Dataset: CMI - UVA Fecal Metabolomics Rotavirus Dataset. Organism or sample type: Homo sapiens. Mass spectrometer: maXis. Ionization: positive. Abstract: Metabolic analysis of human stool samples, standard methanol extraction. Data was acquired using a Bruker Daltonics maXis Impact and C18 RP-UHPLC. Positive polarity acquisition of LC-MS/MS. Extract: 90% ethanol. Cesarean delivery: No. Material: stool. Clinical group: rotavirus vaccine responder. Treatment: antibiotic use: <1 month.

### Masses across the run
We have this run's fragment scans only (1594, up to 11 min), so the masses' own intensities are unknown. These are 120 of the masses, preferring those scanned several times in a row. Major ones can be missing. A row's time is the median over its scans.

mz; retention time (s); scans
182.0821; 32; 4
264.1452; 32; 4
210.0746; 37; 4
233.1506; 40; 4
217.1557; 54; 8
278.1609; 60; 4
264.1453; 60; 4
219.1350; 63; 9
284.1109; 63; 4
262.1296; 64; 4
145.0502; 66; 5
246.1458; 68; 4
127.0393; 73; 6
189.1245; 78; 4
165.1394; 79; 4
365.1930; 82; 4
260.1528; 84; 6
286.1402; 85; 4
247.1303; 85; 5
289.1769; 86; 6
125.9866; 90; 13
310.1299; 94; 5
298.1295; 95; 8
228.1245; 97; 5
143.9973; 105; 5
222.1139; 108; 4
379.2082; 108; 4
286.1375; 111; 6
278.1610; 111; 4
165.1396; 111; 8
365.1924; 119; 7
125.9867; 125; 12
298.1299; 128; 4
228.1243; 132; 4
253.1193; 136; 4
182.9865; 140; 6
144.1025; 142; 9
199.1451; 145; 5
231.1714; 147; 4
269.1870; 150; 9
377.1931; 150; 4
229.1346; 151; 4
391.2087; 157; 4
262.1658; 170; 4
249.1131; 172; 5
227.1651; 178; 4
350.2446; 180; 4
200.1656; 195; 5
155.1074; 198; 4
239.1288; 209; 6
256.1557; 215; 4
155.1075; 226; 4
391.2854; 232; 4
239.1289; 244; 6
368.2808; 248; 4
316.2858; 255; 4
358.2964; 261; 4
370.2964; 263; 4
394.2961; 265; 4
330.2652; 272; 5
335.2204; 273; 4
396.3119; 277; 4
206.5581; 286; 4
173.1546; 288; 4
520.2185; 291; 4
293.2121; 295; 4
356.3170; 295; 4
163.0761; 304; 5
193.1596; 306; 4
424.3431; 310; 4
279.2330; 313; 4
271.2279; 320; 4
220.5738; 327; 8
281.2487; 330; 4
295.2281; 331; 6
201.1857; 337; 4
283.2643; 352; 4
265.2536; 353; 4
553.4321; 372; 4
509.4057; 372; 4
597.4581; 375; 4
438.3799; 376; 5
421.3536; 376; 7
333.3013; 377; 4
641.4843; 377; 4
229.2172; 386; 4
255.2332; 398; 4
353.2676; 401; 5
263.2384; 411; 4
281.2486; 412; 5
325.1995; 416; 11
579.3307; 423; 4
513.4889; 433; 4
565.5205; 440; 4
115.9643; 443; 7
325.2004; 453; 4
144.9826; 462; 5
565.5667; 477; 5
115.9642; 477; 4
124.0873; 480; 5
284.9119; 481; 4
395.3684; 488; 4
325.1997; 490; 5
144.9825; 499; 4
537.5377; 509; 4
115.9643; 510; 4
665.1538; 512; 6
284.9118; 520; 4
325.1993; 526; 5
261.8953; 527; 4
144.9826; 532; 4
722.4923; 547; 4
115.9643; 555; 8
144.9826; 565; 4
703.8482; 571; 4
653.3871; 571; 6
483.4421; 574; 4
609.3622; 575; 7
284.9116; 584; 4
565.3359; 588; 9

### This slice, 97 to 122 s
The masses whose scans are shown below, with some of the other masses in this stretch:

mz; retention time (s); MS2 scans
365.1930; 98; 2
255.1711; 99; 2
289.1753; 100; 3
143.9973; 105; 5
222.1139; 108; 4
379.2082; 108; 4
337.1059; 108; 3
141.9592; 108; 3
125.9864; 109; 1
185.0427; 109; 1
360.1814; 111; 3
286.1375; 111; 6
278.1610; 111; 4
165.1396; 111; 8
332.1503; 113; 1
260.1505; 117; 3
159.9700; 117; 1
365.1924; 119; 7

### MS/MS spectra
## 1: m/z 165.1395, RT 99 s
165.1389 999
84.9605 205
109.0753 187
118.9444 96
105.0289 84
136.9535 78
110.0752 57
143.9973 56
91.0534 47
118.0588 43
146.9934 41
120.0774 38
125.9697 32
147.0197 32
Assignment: Ion formula probably C10H17N2+. The call may need more than this one scan.

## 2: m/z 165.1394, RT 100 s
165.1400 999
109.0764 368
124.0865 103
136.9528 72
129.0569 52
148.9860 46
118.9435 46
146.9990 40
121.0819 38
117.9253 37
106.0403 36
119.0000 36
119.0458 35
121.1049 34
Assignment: Ion formula probably C10H17N2+.

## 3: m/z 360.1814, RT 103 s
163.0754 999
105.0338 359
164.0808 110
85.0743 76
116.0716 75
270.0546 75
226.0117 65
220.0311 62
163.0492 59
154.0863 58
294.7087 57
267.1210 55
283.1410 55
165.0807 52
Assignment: The ion is C20H26NO5+.
Peak assignments:
- 163.0754 C10H11O2+
- 154.0863 C8H12NO2+
- 116.0716 C5H10NO2+
- 105.0338 C7H5O+

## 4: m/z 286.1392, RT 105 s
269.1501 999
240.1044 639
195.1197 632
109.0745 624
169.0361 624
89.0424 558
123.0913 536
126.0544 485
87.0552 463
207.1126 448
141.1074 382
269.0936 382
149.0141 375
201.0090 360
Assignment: Small ions: 123.0913 C7H11N2+, 87.0552 C3H7N2O+. Formula: undetermined. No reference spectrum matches.

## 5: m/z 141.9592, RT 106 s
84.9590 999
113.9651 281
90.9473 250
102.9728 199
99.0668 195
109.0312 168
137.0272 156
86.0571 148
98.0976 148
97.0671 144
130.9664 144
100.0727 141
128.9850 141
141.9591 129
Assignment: Ion formula probably C4NO3S+. Another ion of the same compound would help confirm this. Much of the strong signal is not assigned to this ion.

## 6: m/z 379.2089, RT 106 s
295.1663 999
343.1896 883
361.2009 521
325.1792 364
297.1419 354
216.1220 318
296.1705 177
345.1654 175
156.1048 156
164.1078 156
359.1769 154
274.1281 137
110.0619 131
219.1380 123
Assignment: Ion formula probably C16H31N2O8+. A better scan would help confirm this.

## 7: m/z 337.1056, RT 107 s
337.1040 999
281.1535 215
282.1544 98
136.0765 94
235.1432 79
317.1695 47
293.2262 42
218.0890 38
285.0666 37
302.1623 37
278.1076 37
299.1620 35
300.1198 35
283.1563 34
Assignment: The ion is C18H18NaO5+. Another ion of the same compound would help confirm this.

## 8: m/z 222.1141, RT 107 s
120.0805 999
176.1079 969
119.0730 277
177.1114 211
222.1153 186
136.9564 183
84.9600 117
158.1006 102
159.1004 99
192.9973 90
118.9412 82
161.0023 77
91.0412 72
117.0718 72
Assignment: Ion C12H16NO3+, likely [M+H]+ of C12H15NO3; structure open.
Peak assignments:
- 222.1153 precursor
- 176.1079 C11H14NO+
- 120.0805 C8H10N+
- 119.0730 C8H9N+•

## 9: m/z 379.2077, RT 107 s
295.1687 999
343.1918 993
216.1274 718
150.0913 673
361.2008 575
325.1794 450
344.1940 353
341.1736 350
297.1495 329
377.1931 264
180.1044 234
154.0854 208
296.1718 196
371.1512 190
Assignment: Ion formula probably C16H31N2O8+. A better scan would help confirm this.

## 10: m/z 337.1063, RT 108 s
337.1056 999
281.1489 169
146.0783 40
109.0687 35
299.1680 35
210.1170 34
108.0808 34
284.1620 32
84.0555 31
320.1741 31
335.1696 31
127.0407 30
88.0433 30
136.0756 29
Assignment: The ion is C18H18NaO5+. Another ion of the same compound would help confirm this.

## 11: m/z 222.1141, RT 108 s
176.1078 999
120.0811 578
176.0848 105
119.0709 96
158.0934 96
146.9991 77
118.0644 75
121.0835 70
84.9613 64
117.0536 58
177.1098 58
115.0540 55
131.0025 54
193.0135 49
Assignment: Ion C12H16NO3+, likely [M+H]+ of C12H15NO3; structure open. Likely class: Carboxylic acids and derivatives.
Candidates for C12H15NO3 [M+H]+, with the chance of each:
- 2-(2-oxopropylamino)-3-phenylpropanoic acid, CC(=O)CNC(Cc1ccccc1)C(=O)O 0.17
- not listed 0.83
Peak assignments:
- 176.1078 C11H14NO+
- 120.0811 C8H10N+
- 119.0709 C5H11O3+
- 118.0644 C8H8N+
- 115.0540 C9H7+

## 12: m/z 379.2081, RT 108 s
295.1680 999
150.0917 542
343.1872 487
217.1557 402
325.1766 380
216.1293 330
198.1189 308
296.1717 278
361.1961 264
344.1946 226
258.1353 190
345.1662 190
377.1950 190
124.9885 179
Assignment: Ion formula probably C16H31N2O8+.
Peak assignments:
- 361.1961 C16H29N2O7+
- 345.1662 C15H25N2O7+
- 344.1946 C16H28N2O6+•
- 343.1872 C16H27N2O6+
- 325.1766 C16H25N2O5+
- 258.1353 C12H20NO5+
- 217.1557 C10H21N2O3+
- 150.0917 C9H12NO+

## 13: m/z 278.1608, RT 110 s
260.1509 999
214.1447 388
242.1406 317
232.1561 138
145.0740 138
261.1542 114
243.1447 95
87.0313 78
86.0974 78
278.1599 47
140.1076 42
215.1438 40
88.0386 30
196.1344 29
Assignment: Ion C12H24NO6+, likely [M+H]+ of C12H23NO6; structure open.
Peak assignments:
- 278.1599 precursor
- 260.1509 C12H22NO5+
- 214.1447 C11H20NO3+
- 140.1076 C8H14NO+
- 86.0974 C5H12N+

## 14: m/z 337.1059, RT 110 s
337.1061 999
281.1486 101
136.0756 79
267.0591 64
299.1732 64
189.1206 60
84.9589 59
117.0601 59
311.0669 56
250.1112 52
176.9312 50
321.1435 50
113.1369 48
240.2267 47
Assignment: Formula: undetermined. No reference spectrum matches.

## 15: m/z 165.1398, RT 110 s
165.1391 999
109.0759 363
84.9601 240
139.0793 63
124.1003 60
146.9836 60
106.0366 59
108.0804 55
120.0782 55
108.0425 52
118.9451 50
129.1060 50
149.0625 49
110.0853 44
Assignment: Ion formula probably C10H17N2+. The call may need more than this one scan.

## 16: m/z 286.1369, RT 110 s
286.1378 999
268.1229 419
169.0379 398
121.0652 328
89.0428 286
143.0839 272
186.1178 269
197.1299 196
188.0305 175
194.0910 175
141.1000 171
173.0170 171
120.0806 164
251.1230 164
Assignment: Small ions: 120.0806 C8H10N+. Formula: undetermined. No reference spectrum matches.

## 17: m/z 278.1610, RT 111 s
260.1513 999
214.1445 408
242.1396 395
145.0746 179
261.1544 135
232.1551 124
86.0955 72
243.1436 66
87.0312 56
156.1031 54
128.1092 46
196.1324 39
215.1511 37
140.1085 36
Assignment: The ion is C12H24NO6+. A better scan would help confirm this.

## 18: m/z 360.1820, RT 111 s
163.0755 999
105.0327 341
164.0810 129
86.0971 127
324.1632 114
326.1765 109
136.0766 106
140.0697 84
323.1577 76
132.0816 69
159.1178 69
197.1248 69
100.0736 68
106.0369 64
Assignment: The ion is C20H26NO5+.
Peak assignments:
- 163.0755 C10H11O2+
- 159.1178 C12H15+
- 136.0766 C8H10NO+
- 132.0816 C9H10N+
- 86.0971 C5H12N+

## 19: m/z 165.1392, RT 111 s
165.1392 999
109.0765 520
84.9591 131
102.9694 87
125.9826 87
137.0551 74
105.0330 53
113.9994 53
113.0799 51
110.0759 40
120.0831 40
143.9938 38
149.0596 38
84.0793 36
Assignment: Ion formula probably C10H17N2+.
Peak assignments:
- 165.1392 precursor
- 109.0765 C6H9N2+

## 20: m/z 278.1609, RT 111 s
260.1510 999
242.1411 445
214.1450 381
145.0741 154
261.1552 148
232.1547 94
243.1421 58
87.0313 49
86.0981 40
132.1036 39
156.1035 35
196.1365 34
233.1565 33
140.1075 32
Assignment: Ion C12H24NO6+, likely [M+H]+ of C12H23NO6; structure open.
Peak assignments:
- 260.1510 C12H22NO5+
- 232.1547 C11H22NO4+
- 214.1450 C11H20NO3+

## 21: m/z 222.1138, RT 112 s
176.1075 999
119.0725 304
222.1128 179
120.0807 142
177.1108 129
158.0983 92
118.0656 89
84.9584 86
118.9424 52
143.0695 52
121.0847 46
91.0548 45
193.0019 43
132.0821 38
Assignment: Ion C12H16NO3+, likely [M+H]+ of C12H15NO3; structure open. Likely class: Carboxylic acids and derivatives.
Candidates for C12H15NO3 [M+H]+, with the chance of each:
- 2-(2-oxopropylamino)-3-phenylpropanoic acid, CC(=O)CNC(Cc1ccccc1)C(=O)O 0.17
- not listed 0.83
Peak assignments:
- 222.1128 precursor
- 176.1075 C11H14NO+
- 120.0807 C8H10N+
- 119.0725 C8H9N+•
- 118.0656 C8H8N+
- 91.0548 C7H7+

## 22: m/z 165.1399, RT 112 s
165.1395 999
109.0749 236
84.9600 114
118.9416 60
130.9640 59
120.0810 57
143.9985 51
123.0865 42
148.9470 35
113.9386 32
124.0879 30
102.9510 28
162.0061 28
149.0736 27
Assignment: Mass differences fit C2H7N to 120.0810. Small ions: 120.0810 C8H10N+. Formula: undetermined. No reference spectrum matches.

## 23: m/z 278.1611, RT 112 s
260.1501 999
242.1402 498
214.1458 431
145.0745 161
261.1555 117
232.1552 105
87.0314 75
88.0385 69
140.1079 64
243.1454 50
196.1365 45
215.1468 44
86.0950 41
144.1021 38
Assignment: Ion C12H24NO6+, likely [M+H]+ of C12H23NO6; structure open.
Peak assignments:
- 260.1501 C12H22NO5+
- 242.1402 C12H20NO4+
- 232.1552 C11H22NO4+
- 140.1079 C8H14NO+

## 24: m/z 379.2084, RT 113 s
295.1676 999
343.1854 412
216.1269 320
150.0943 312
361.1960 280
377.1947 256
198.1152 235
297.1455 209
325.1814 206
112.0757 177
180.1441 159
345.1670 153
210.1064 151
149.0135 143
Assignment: The ion is C16H31N2O8+. A better scan would help confirm this.

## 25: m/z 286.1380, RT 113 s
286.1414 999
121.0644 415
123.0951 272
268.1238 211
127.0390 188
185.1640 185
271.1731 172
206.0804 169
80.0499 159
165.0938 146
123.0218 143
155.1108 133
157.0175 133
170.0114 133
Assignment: Small ions: 80.0499 C5H6N+. Formula: undetermined. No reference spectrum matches.

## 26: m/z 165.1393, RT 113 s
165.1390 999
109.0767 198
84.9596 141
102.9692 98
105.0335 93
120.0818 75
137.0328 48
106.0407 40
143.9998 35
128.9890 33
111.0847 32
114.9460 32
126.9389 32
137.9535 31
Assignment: Ion formula probably C10H17N2+.

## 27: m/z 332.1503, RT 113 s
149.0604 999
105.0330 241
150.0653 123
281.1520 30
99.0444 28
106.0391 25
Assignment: The ion is C18H22NO5+. Another ion of the same compound would help confirm this.
Peak assignments:
- 149.0604 C9H9O2+
- 105.0330 C7H5O+

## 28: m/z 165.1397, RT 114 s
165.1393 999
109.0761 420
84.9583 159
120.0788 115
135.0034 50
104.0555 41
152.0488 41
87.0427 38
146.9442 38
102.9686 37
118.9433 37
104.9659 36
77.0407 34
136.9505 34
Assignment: Ion formula probably C10H17N2+. The call may need more than this one scan.
Peak assignments:
- 165.1393 precursor
- 109.0761 C6H9N2+

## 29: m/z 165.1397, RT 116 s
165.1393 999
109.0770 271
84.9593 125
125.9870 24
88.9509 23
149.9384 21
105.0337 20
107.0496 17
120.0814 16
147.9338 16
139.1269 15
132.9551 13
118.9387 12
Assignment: Ion formula probably C10H17N2+. The call may need more than this one scan.
Peak assignments:
- 165.1393 precursor
- 120.0814 C8H10N+
- 109.0770 C6H9N2+

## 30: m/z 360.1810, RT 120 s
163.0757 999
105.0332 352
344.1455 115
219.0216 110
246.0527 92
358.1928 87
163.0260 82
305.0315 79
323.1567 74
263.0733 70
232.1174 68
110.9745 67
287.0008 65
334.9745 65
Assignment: The ion is C20H26NO5+.
Peak assignments:
- 232.1174 C10H18NO5+
- 163.0757 C10H11O2+
- 105.0332 C7H5O+

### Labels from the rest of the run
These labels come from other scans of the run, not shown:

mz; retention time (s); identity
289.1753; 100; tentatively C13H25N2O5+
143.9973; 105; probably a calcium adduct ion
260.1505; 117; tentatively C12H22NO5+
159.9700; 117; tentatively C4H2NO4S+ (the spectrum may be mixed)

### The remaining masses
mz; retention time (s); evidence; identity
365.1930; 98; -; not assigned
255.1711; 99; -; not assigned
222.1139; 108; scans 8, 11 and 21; probably C12H15NO3 [M+H]+
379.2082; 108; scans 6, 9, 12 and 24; tentatively C16H31N2O8+
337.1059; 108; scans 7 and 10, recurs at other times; probably C18H18NaO5+ (perhaps background, or a peak's tail)
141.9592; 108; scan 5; tentatively C4NO3S+ (the spectrum may be mixed)
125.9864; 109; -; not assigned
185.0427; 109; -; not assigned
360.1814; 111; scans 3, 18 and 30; C20H26NO5+
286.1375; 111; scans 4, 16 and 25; not assigned
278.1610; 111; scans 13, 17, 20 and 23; probably C12H23NO6 [M+H]+
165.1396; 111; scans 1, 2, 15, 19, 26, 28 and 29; tentatively C10H17N2+
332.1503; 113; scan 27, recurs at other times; probably C18H22NO5+ (perhaps background, or a peak's tail)
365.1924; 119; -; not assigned